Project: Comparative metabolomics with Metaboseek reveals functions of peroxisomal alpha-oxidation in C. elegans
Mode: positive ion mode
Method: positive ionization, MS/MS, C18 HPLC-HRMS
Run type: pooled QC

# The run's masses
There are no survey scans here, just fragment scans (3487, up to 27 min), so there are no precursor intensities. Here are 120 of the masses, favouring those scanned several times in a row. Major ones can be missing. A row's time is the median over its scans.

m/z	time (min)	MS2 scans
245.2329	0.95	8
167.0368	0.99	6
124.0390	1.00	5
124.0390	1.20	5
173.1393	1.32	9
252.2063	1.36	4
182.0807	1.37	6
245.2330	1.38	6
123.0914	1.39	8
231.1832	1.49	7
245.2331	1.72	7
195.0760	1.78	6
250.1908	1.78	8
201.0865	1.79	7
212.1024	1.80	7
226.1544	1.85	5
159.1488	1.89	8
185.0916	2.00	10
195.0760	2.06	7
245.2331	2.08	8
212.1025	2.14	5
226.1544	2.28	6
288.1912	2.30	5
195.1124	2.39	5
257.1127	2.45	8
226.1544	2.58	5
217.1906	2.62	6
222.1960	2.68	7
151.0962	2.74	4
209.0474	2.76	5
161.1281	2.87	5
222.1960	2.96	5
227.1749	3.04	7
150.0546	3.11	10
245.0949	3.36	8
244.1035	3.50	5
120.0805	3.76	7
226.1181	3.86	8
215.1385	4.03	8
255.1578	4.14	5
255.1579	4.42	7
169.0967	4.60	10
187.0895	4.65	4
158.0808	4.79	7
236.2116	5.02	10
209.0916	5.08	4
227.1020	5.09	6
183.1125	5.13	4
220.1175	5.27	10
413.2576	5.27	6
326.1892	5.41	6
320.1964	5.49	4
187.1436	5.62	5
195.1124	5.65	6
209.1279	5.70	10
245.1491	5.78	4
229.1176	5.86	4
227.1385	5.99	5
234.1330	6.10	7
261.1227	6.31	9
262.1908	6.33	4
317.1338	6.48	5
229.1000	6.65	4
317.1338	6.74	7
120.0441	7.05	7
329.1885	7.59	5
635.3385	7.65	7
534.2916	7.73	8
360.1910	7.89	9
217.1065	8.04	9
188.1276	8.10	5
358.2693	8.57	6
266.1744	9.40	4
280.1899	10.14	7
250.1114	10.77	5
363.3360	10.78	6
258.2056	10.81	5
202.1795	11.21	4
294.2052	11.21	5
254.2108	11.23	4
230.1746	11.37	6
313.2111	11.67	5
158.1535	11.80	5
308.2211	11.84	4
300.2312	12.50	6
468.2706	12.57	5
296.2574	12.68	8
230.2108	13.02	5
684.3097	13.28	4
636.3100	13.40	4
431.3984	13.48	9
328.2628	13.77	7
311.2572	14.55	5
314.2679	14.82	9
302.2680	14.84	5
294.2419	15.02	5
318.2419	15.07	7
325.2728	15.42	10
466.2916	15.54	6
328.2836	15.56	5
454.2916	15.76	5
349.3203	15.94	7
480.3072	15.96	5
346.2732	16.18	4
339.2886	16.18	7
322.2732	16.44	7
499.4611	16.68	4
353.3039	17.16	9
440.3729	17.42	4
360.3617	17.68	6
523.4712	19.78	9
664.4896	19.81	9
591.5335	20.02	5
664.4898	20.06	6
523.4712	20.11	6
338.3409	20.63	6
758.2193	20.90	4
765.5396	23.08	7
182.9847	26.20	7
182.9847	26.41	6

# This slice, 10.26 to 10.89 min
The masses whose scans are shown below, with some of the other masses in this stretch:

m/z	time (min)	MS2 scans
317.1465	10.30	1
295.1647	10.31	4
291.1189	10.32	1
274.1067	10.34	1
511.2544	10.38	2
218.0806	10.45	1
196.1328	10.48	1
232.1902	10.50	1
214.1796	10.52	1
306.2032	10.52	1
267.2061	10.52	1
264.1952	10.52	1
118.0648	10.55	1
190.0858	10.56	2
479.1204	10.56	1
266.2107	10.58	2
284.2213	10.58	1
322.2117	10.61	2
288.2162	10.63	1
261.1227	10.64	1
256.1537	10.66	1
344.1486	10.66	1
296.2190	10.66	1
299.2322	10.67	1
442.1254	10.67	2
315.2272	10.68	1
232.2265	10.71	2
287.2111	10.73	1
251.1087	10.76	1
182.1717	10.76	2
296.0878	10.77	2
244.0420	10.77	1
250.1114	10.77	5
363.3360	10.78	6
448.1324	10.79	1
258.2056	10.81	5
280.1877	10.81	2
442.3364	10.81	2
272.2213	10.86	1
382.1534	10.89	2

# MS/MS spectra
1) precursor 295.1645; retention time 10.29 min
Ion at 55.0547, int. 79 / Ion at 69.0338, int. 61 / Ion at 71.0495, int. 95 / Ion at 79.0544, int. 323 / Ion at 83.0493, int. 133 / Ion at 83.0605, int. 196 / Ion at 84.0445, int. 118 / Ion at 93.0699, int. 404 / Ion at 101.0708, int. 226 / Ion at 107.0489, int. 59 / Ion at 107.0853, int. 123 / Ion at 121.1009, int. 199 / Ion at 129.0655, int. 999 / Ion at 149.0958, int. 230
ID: Likely formula C15H22N2O4 ([M+H]+, ion C15H23N2O4+). Confidence 0.74. Class: Carboxylic acids and derivatives.
Assigned peaks:
m/z 55.0547 C4H7+
m/z 69.0338 C4H5O+
m/z 71.0495 C4H7O+
m/z 79.0544 C6H7+
m/z 83.0493 C5H7O+
m/z 83.0605 C4H7N2+
m/z 84.0445 C4H6NO+
m/z 93.0699 C7H9+
m/z 101.0708 C4H9N2O+
m/z 107.0489 C7H7O+
m/z 107.0853 C8H11+
m/z 121.1009 C9H13+
m/z 129.0655 C5H9N2O2+
m/z 149.0958 C10H13O+

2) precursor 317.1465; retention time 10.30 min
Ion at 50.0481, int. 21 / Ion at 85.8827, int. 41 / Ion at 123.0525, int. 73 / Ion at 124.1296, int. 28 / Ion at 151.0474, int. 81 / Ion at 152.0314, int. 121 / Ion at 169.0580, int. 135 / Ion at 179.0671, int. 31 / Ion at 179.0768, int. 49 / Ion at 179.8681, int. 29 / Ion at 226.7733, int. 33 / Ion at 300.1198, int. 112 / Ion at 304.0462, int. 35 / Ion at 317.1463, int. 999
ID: Comes out with scan 1, and together they fit one molecule, C15H22N2O4, as [M+H]+ there and [M+Na]+ here. That would make the ion C15H22N2NaO4+.
Assigned peaks:
m/z 123.0525 C4H8N2NaO+
m/z 151.0474 C5H8N2NaO2+
m/z 152.0314 C5H7NNaO3+
m/z 169.0580 C5H10N2NaO3+
m/z 179.0671 C8H12NaO3+
m/z 300.1198 C15H19NNaO4+
m/z 317.1463 precursor

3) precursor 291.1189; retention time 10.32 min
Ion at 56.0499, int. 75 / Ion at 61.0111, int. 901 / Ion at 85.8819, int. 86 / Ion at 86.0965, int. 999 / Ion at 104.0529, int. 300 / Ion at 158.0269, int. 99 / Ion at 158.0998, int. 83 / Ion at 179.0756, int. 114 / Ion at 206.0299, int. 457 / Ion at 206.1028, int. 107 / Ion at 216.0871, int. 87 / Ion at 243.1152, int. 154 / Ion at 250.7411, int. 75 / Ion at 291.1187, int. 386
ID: Best ion formula, uncertain: C12H23N2O2S2+. Confidence 0.71.
Assigned peaks:
m/z 56.0499 C3H6N+
m/z 61.0111 C2H5S+
m/z 86.0965 C5H12N+
m/z 104.0529 C4H10NS+
m/z 158.0269 C6H8NO2S+
m/z 158.0998 C8H16NS+
m/z 179.0756 C10H13NS+•
m/z 206.0299 C7H12NO2S2+
m/z 206.1028 C9H20NS2+
m/z 216.0871 C10H18NS2+
m/z 243.1152 C11H19N2O2S+
m/z 291.1187 precursor

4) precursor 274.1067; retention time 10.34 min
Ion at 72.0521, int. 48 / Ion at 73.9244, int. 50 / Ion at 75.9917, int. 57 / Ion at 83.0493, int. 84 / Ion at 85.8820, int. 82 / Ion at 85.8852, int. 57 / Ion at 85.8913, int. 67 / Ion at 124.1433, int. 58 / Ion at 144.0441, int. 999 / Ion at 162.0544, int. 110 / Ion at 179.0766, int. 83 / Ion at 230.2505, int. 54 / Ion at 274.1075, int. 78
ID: Tentative formulas, best first: C15H16NO4+, score 0.90. Top candidate: [M+H]+ of C15H15NO4. If C15H16NO4+: fragment formulas: 162.0544 C9H8NO2+, 144.0441 C9H6NO+, 83.0493 C5H7O+.

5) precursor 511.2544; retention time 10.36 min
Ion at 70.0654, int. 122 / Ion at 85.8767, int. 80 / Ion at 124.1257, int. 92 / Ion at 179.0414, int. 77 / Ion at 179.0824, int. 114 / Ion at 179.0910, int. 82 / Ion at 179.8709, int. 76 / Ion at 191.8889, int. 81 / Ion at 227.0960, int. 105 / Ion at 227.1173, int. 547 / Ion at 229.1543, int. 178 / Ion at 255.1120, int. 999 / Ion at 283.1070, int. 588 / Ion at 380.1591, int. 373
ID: Best ion formula, uncertain: C27H35N4O6+. Confidence 0.64.
Assigned peaks:
m/z 70.0654 C4H8N+
m/z 179.0910 C7H15O5+
m/z 227.1173 C14H15N2O+
m/z 229.1543 C11H21N2O3+
m/z 255.1120 C15H15N2O2+
m/z 283.1070 C16H15N2O3+
m/z 380.1591 C21H22N3O4+

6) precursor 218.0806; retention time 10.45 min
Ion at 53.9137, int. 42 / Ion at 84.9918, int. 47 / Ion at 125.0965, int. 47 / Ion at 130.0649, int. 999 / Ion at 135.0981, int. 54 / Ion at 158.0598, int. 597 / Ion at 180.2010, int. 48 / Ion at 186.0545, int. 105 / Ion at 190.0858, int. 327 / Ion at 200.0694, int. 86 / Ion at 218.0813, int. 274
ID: Likely formula C12H11NO3 ([M+H]+, ion C12H12NO3+). Confidence 0.95.
Assigned peaks:
m/z 84.9918 C3HO3+
m/z 130.0649 C9H8N+
m/z 158.0598 C10H8NO+
m/z 186.0545 C11H8NO2+
m/z 190.0858 C11H12NO2+
m/z 200.0694 C12H10NO2+
m/z 218.0813 precursor
Structure candidates for C12H11NO3 [M+H]+, most likely first:
methyl 3-(1H-indol-3-yl)-2-oxopropanoate, COC(=O)C(=O)Cc1c[nH]c2ccccc12: 0.45
methyl (E)-3-hydroxy-2-(1H-indol-3-yl)prop-2-enoate, COC(=O)C(=CO)c1c[nH]c2ccccc12: 0.10
methyl 2-(2-formyl-1H-indol-3-yl)acetate, COC(=O)Cc1c(C=O)[nH]c2ccccc12: 0.04
not listed: 0.41

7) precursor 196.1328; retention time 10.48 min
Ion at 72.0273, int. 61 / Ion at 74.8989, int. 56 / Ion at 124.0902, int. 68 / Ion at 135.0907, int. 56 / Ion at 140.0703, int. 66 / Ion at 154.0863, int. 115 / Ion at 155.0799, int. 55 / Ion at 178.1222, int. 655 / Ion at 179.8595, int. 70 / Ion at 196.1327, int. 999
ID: Composition C11H18NO2+; not identified further. Confidence 0.99.
Assigned peaks:
m/z 140.0703 C7H10NO2+
m/z 154.0863 C8H12NO2+
m/z 178.1222 C11H16NO+
m/z 196.1327 precursor

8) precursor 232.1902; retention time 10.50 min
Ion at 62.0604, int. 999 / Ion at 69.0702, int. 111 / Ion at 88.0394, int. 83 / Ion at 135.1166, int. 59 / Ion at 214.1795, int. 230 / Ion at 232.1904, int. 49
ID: Likely formula C12H25NO3 ([M+H]+, ion C12H26NO3+). Confidence 0.98. Class: Organonitrogen compounds.
Assigned peaks:
m/z 62.0604 C2H8NO+
m/z 69.0702 C5H9+
m/z 88.0394 C3H6NO2+
m/z 135.1166 C10H15+
m/z 214.1795 C12H24NO2+
m/z 232.1904 precursor
Structure candidates for C12H25NO3 [M+H]+, most likely first:
CCCCCCCC(O)CC(=O)NCCO (in silico): 0.17
not listed: 0.83

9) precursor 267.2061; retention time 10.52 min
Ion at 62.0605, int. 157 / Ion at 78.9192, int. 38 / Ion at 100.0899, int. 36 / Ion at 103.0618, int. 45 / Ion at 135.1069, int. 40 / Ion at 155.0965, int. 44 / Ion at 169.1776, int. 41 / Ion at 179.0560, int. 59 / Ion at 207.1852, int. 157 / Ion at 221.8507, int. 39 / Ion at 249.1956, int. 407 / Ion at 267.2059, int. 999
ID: Precursor loses H2O to 249.1956, C2H4O2 to 207.1852.

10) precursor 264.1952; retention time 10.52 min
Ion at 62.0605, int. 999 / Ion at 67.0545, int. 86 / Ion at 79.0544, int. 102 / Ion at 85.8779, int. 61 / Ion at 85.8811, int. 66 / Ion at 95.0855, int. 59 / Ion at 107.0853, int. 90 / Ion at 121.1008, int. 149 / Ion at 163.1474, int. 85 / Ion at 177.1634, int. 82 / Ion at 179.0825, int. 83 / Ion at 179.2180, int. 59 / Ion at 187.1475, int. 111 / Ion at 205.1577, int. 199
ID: N-acylethanolamine; NAE 14:4; C16H25NO2; [M+H]+. Double-bond position and branching are not determined.
Assigned peaks:
m/z 62.0605 C2H8NO+
m/z 67.0545 C5H7+
m/z 79.0544 C6H7+
m/z 95.0855 C7H11+
m/z 107.0853 C8H11+
m/z 121.1008 C9H13+
m/z 163.1474 C12H19+
m/z 177.1634 C13H21+
m/z 187.1475 C14H19+
m/z 205.1577 C14H21O+

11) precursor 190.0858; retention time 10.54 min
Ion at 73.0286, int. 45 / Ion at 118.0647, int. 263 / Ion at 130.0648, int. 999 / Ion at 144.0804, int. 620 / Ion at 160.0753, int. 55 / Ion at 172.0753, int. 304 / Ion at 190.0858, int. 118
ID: Composition C11H12NO2+; not identified further. Possibly formed in the source. Confidence 1.00.
Assigned peaks:
m/z 73.0286 C3H5O2+
m/z 118.0647 C8H8N+
m/z 130.0648 C9H8N+
m/z 144.0804 C10H10N+
m/z 160.0753 C10H10NO+
m/z 172.0753 C11H10NO+
m/z 190.0858 precursor

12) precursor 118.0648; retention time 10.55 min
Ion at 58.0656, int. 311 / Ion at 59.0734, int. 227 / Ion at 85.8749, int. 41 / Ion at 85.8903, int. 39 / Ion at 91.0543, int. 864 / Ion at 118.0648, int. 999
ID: Composition C8H8N+; not identified further. Confidence 1.00.
Assigned peaks:
m/z 91.0543 C7H7+
m/z 118.0648 precursor

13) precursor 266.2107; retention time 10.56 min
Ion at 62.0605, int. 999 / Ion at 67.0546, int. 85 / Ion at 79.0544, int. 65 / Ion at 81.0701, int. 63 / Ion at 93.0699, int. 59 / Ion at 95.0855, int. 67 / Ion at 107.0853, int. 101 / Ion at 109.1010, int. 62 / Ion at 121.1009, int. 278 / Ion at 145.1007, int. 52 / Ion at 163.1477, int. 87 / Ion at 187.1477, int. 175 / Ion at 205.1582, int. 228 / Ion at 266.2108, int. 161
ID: Lipid: NAE 14:3 (C16H27NO2, [M+H]+).
Assigned peaks:
m/z 62.0605 C2H8NO+
m/z 67.0546 C5H7+
m/z 79.0544 C6H7+
m/z 81.0701 C6H9+
m/z 93.0699 C7H9+
m/z 95.0855 C7H11+
m/z 107.0853 C8H11+
m/z 109.1010 C8H13+
m/z 121.1009 C9H13+
m/z 145.1007 C11H13+
m/z 163.1477 C12H19+
m/z 187.1477 C14H19+
m/z 205.1582 C14H21O+
m/z 266.2108 precursor

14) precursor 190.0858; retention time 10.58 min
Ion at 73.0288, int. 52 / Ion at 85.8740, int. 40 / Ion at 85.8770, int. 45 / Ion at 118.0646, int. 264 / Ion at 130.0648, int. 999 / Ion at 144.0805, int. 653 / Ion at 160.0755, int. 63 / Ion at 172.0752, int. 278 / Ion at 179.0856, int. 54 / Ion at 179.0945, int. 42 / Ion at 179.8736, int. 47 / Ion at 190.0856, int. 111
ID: Composition C11H12NO2+; not identified further. Possibly formed in the source. Confidence 1.00.
Assigned peaks:
m/z 73.0288 C3H5O2+
m/z 118.0646 C8H8N+
m/z 130.0648 C9H8N+
m/z 144.0805 C10H10N+
m/z 160.0755 C10H10NO+
m/z 172.0752 C11H10NO+
m/z 190.0856 precursor

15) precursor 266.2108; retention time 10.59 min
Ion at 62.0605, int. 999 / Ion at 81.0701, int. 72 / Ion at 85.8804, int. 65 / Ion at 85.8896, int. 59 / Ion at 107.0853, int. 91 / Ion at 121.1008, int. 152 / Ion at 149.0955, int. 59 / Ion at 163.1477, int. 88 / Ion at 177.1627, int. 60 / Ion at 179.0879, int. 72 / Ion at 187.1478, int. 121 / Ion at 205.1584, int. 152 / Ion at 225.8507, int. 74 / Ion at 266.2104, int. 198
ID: Lipid: NAE 14:3 (C16H27NO2, [M+H]+).
Assigned peaks:
m/z 62.0605 C2H8NO+
m/z 81.0701 C6H9+
m/z 107.0853 C8H11+
m/z 121.1008 C9H13+
m/z 149.0955 C10H13O+
m/z 163.1477 C12H19+
m/z 177.1627 C13H21+
m/z 187.1478 C14H19+
m/z 205.1584 C14H21O+
m/z 266.2104 precursor

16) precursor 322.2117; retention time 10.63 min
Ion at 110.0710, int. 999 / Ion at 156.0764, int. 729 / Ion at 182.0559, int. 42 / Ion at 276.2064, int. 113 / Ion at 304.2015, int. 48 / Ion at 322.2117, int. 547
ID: Likely formula C17H27N3O3 ([M+H]+, ion C17H28N3O3+). Confidence 0.78.
Assigned peaks:
m/z 110.0710 C5H8N3+
m/z 156.0764 C6H10N3O2+
m/z 182.0559 C7H8N3O3+
m/z 276.2064 C16H26N3O+
m/z 304.2015 C17H26N3O2+
m/z 322.2117 precursor

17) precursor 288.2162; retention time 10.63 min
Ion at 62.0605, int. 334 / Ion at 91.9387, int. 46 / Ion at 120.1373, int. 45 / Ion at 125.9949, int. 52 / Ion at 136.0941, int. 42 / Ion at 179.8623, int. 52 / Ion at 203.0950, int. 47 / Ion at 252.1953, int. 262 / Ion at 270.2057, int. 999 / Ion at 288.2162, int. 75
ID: Composition C15H30NO4+; not identified further. Confidence 1.00.
Assigned peaks:
m/z 62.0605 C2H8NO+
m/z 252.1953 C15H26NO2+
m/z 270.2057 C15H28NO3+
m/z 288.2162 precursor

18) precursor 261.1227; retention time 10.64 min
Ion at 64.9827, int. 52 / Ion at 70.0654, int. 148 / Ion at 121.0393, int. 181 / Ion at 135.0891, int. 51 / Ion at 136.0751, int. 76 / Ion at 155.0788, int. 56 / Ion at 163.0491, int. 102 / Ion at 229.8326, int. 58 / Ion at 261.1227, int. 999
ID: [M+H]+ of C14H16N2O3; a weak lead is cyclo(tyrosyl-prolyl), O=C1NC(Cc2ccc(O)cc2)C(=O)N2CCCC12 or something close to it. Confidence 0.61. Class: Carboxylic acids and derivatives.
Assigned peaks:
m/z 70.0654 C4H8N+
m/z 121.0393 C6H5N2O+
m/z 136.0751 C8H10NO+
m/z 163.0491 C8H7N2O2+
m/z 261.1227 precursor

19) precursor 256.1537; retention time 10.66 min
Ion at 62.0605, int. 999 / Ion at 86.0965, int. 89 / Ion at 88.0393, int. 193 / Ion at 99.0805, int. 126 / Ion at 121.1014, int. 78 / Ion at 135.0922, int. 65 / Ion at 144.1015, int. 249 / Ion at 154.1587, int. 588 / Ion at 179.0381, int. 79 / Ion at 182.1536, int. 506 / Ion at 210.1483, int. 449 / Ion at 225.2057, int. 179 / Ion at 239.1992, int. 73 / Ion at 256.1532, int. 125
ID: Likely formula C13H21NO4 ([M+H]+, ion C13H22NO4+). Confidence 0.74.
Assigned peaks:
m/z 62.0605 C2H8NO+
m/z 86.0965 C5H12N+
m/z 88.0393 C3H6NO2+
m/z 99.0805 C6H11O+
m/z 121.1014 C9H13+
m/z 144.1015 C7H14NO2+
m/z 154.1587 C10H20N+
m/z 182.1536 C11H20NO+
m/z 210.1483 C12H20NO2+
m/z 256.1532 precursor

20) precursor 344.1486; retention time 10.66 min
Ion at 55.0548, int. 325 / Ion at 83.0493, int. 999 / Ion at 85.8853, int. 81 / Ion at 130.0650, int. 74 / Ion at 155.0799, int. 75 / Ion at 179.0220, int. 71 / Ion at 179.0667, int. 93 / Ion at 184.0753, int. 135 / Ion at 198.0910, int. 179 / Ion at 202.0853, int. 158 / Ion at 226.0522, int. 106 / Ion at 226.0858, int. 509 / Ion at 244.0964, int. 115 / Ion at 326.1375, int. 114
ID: Best ion formula, uncertain: C19H22NO5+. Confidence 0.77.
Assigned peaks:
m/z 55.0548 C4H7+
m/z 83.0493 C5H7O+
m/z 130.0650 C9H8N+
m/z 184.0753 C12H10NO+
m/z 198.0910 C13H12NO+
m/z 202.0853 C12H12NO2+
m/z 226.0858 C14H12NO2+
m/z 244.0964 C14H14NO3+
m/z 326.1375 C19H20NO4+

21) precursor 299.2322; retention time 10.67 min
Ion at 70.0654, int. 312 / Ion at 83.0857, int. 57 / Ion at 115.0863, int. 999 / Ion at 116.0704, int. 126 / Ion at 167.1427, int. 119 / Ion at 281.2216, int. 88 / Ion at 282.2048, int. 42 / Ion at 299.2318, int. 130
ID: Level 3: related to the [M+H]+ ion of 3-hydroxyundecanoyl proline, CCCCCCCCC(O)CC(=O)N1CCCC1C(=O)O, with +HN -O (-0.9840 Da). 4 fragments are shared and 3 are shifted. Formula C16H30N2O3, [M+H]+. Reads as O replaced by NH (such as acid to amide). The formula is firmer than the structure.
Assigned peaks:
m/z 70.0654 C4H8N+
m/z 83.0857 C6H11+
m/z 115.0863 C5H11N2O+
m/z 116.0704 C5H10NO2+
m/z 167.1427 C11H19O+
m/z 281.2216 C16H29N2O2+
m/z 282.2048 C16H28NO3+
m/z 299.2318 precursor

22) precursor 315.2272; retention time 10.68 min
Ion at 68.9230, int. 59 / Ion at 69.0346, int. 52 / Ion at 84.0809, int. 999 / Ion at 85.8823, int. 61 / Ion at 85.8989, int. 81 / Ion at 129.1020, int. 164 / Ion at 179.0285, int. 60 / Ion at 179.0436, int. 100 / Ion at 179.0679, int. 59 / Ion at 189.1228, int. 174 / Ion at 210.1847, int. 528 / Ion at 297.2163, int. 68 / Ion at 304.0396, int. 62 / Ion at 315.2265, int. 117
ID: Likely formula C16H30N2O4 ([M+H]+, ion C16H31N2O4+). Confidence 0.96.
Assigned peaks:
m/z 84.0809 C5H10N+
m/z 129.1020 C6H13N2O+
m/z 189.1228 C8H17N2O3+
m/z 210.1847 C13H24NO+
m/z 297.2163 C16H29N2O3+
m/z 315.2265 precursor
Structure candidates for C16H30N2O4 [M+H]+, most likely first:
CCCCCCCC(=O)NCCCCC(NC(C)=O)C(=O)O (in silico): 0.17
not listed: 0.83

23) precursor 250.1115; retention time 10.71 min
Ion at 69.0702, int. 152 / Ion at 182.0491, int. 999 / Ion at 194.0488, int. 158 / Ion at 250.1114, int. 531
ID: Likely formula C11H15N5S ([M+H]+, ion C11H16N5S+). Confidence 0.96.
Assigned peaks:
m/z 69.0702 C5H9+
m/z 182.0491 C6H8N5S+
m/z 194.0488 C7H8N5S+
m/z 250.1114 precursor
Structure candidates for C11H15N5S [M+H]+, most likely first:
N-(3-methylbut-2-enyl)-2-methylsulfanyl-7H-purin-6-amine, CSc1nc(NCC=C(C)C)c2[nH]cnc2n1: 0.48
not listed: 0.52

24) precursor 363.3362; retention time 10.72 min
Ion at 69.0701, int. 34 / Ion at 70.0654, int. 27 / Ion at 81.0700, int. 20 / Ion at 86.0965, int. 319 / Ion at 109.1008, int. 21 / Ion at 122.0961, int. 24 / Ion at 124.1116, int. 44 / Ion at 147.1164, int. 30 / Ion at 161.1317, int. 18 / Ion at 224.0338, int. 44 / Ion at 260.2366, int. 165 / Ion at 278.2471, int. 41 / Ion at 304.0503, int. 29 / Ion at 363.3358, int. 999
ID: Composition C23H43N2O+; not identified further. Confidence 0.99.
Assigned peaks:
m/z 69.0701 C5H9+
m/z 70.0654 C4H8N+
m/z 81.0700 C6H9+
m/z 86.0965 C5H12N+
m/z 109.1008 C8H13+
m/z 122.0961 C8H12N+
m/z 124.1116 C8H14N+
m/z 147.1164 C11H15+
m/z 161.1317 C12H17+
m/z 260.2366 C18H30N+
m/z 278.2471 C18H32NO+
m/z 363.3358 precursor

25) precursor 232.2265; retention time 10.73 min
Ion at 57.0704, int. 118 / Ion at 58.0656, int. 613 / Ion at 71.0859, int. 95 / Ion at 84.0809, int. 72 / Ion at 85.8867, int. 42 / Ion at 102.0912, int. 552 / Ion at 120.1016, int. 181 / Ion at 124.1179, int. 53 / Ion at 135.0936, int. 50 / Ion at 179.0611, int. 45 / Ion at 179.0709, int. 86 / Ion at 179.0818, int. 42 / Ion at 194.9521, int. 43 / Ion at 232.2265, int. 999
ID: Composition C13H30NO2+; not identified further. Confidence 1.00.
Assigned peaks:
m/z 57.0704 C4H9+
m/z 58.0656 C3H8N+
m/z 71.0859 C5H11+
m/z 84.0809 C5H10N+
m/z 102.0912 C5H12NO+
m/z 120.1016 C5H14NO2+
m/z 232.2265 precursor
Structure candidates for C13H29NO2 [M+H]+, most likely first:
2-[3-(2-ethylhexoxy)propylamino]ethanol, CCCCC(CC)COCCCNCCO: 0.12
not listed: 0.88

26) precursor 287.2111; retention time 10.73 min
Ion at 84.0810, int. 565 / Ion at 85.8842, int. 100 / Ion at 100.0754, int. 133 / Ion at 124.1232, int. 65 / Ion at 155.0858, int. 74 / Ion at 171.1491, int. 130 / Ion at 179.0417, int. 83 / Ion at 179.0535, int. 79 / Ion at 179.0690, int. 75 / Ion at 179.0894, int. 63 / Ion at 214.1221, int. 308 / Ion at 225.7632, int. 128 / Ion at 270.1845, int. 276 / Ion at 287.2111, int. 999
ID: Likely formula C18H26N2O ([M+H]+, ion C18H27N2O+). Confidence 0.77.
Assigned peaks:
m/z 84.0810 C5H10N+
m/z 100.0754 C5H10NO+
m/z 155.0858 C12H11+
m/z 171.1491 C9H19N2O+
m/z 214.1221 C14H16NO+
m/z 270.1845 C18H24NO+
m/z 287.2111 precursor

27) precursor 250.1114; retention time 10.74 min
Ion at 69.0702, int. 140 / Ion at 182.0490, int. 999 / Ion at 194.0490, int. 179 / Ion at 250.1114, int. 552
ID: Likely formula C11H15N5S ([M+H]+, ion C11H16N5S+). Confidence 0.99.
Assigned peaks:
m/z 69.0702 C5H9+
m/z 182.0490 C6H8N5S+
m/z 194.0490 C7H8N5S+
m/z 250.1114 precursor
Structure candidates for C11H15N5S [M+H]+, most likely first:
N-(3-methylbut-2-enyl)-2-methylsulfanyl-7H-purin-6-amine, CSc1nc(NCC=C(C)C)c2[nH]cnc2n1: 0.49
not listed: 0.51

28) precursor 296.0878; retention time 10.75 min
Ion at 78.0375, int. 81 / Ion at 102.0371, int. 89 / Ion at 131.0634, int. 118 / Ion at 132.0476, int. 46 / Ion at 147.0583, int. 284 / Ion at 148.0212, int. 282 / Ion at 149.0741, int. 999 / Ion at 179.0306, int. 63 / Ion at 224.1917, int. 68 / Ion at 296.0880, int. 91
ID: Likely formula C13H17N3OS2 ([M+H]+, ion C13H18N3OS2+). Confidence 0.93.
Assigned peaks:
m/z 78.0375 C2H8NS+
m/z 102.0371 C4H8NS+
m/z 131.0634 C5H11N2S+
m/z 132.0476 C5H10NOS+
m/z 147.0583 C5H11N2OS+
m/z 148.0212 C8H6NS+
m/z 149.0741 C5H13N2OS+
m/z 179.0306 C5H11N2OS2+
m/z 296.0880 precursor

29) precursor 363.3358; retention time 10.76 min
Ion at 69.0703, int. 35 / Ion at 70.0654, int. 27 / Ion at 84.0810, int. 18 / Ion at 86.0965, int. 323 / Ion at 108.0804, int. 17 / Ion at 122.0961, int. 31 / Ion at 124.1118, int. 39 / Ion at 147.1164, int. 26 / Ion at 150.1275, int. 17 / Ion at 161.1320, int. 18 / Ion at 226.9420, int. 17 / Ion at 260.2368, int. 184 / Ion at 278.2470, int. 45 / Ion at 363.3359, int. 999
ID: Composition C23H43N2O+; not identified further. Confidence 0.99.
Assigned peaks:
m/z 69.0703 C5H9+
m/z 70.0654 C4H8N+
m/z 84.0810 C5H10N+
m/z 86.0965 C5H12N+
m/z 108.0804 C7H10N+
m/z 122.0961 C8H12N+
m/z 124.1118 C8H14N+
m/z 147.1164 C11H15+
m/z 150.1275 C10H16N+
m/z 161.1320 C12H17+
m/z 260.2368 C18H30N+
m/z 278.2470 C18H32NO+
m/z 363.3359 precursor

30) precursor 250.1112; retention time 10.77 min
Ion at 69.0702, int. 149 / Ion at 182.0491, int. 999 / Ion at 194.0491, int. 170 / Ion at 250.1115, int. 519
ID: Likely formula C11H15N5S ([M+H]+, ion C11H16N5S+). Confidence 0.99.
Assigned peaks:
m/z 69.0702 C5H9+
m/z 182.0491 C6H8N5S+
m/z 194.0491 C7H8N5S+
m/z 250.1115 precursor
Structure candidates for C11H15N5S [M+H]+, most likely first:
N-(3-methylbut-2-enyl)-2-methylsulfanyl-7H-purin-6-amine, CSc1nc(NCC=C(C)C)c2[nH]cnc2n1: 0.49
not listed: 0.51

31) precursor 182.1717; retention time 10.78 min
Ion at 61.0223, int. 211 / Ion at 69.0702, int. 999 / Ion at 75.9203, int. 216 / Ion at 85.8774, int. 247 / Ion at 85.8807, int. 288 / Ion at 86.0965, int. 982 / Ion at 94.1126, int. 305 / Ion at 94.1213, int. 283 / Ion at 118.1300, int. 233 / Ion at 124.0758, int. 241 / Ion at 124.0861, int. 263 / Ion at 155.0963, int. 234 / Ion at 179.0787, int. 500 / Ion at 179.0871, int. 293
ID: Unassigned.

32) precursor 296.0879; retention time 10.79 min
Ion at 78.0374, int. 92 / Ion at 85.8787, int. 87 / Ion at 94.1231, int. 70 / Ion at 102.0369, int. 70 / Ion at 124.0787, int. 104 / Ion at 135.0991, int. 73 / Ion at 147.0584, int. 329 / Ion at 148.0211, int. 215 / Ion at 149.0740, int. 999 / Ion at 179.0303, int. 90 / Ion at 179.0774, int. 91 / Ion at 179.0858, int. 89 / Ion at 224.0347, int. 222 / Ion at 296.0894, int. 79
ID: Likely formula C13H17N3OS2 ([M+H]+, ion C13H18N3OS2+). Confidence 0.91.
Assigned peaks:
m/z 78.0374 C2H8NS+
m/z 102.0369 C4H8NS+
m/z 147.0584 C5H11N2OS+
m/z 148.0211 C8H6NS+
m/z 149.0740 C5H13N2OS+
m/z 179.0303 C5H11N2OS2+
m/z 296.0894 precursor

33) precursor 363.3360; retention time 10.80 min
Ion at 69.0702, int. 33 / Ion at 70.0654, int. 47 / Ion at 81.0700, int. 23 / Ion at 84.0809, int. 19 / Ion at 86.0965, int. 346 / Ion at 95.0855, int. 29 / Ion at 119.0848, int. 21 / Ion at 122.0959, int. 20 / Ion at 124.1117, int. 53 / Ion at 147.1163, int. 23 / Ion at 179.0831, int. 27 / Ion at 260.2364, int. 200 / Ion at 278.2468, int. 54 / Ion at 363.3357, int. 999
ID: Composition C23H43N2O+; not identified further. Confidence 0.99.
Assigned peaks:
m/z 69.0702 C5H9+
m/z 70.0654 C4H8N+
m/z 81.0700 C6H9+
m/z 84.0809 C5H10N+
m/z 86.0965 C5H12N+
m/z 95.0855 C7H11+
m/z 119.0848 C9H11+
m/z 122.0959 C8H12N+
m/z 124.1117 C8H14N+
m/z 147.1163 C11H15+
m/z 260.2364 C18H30N+
m/z 278.2468 C18H32NO+
m/z 363.3357 precursor

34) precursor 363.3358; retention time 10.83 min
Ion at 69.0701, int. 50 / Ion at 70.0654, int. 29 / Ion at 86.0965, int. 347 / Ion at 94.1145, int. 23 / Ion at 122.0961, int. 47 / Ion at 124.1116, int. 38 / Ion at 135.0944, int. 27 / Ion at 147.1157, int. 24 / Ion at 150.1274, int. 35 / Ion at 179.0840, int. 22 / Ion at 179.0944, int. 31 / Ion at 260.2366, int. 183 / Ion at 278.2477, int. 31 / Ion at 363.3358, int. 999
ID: Composition C23H43N2O+; not identified further. Confidence 0.99.
Assigned peaks:
m/z 69.0701 C5H9+
m/z 70.0654 C4H8N+
m/z 86.0965 C5H12N+
m/z 122.0961 C8H12N+
m/z 124.1116 C8H14N+
m/z 147.1157 C11H15+
m/z 150.1274 C10H16N+
m/z 260.2366 C18H30N+
m/z 278.2477 C18H32NO+
m/z 363.3358 precursor

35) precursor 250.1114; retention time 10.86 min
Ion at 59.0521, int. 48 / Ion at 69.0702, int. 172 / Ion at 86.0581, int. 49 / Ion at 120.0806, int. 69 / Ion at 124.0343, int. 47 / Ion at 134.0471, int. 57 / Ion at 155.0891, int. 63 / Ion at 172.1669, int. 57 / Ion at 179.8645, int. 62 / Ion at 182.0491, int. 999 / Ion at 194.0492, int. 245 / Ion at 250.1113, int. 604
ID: Composition C11H16N5S+; not identified further. Confidence 1.00.
Assigned peaks:
m/z 69.0702 C5H9+
m/z 120.0806 C8H10N+
m/z 182.0491 C6H8N5S+
m/z 194.0492 C7H8N5S+
m/z 250.1113 precursor

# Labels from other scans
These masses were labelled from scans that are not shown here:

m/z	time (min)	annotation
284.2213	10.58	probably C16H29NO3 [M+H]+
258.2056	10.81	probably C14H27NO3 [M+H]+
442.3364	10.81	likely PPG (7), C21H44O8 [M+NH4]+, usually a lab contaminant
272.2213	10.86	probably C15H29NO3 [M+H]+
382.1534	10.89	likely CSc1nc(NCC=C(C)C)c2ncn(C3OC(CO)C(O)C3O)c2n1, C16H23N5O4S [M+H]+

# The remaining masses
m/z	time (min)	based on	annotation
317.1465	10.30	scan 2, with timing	probably [M+Na]+ of the molecule that gives 295.1647 (C15H22N2O4)
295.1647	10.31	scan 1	probably C15H22N2O4 [M+H]+
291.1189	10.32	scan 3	tentatively C12H23N2O2S2+
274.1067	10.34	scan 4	unknown
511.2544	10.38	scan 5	tentatively C27H35N4O6+
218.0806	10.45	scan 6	probably C12H11NO3 [M+H]+
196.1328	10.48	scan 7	C11H18NO2+
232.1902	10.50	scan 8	probably C12H25NO3 [M+H]+
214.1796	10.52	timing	probably [M+H-H2O]+ of the molecule that gives 232.1902 (C12H25NO3)
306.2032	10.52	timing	probably [M+Na]+ of the molecule that gives 284.2213 (C16H29NO3)
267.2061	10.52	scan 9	unknown
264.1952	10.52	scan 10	NAE 14:4, C16H25NO2 [M+H]+
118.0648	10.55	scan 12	C8H8N+
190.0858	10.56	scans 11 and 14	C11H12NO2+
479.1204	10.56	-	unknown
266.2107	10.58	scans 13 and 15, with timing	NAE 14:3, C16H27NO2 [M+H]+, though it may just be [M+H-H2O]+ of the molecule that gives 284.2213 (C16H29NO3)
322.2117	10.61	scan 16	probably C17H27N3O3 [M+H]+
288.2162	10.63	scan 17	C15H30NO4+
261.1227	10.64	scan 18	tentatively cyclo(tyrosyl-prolyl) or an isomer, C14H16N2O3 [M+H]+
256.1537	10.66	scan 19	probably C13H21NO4 [M+H]+
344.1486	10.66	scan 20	tentatively C19H22NO5+
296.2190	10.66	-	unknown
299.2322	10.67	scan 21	probably C16H30N2O3 [M+H]+
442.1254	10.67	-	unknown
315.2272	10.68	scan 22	probably C16H30N2O4 [M+H]+
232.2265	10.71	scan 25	C13H30NO2+
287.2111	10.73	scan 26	probably C18H26N2O [M+H]+
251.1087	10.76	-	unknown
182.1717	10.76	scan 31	unknown
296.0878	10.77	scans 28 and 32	probably C13H17N3OS2 [M+H]+
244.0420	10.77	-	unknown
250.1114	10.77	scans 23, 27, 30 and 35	probably C11H15N5S [M+H]+
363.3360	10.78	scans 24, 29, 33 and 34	C23H43N2O+
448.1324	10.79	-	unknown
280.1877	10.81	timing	probably [M+Na]+ of the molecule that gives 258.2056 (C14H27NO3)

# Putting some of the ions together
- At 10.31 min, 2 masses probably come from one molecule, C15H22N2O4: 295.1647 [M+H]+ and 317.1465 [M+Na]+.
- At 10.50 min, 2 masses probably come from one molecule, C12H25NO3: 232.1902 [M+H]+ and 214.1796 [M+H-H2O]+.
- At 10.58 min, 2 masses probably come from one molecule, C16H29NO3: 284.2213 [M+H]+ and 306.2032 [M+Na]+.
- At 10.81 min, 2 masses probably come from one molecule, C14H27NO3: 258.2056 [M+H]+ and 280.1877 [M+Na]+.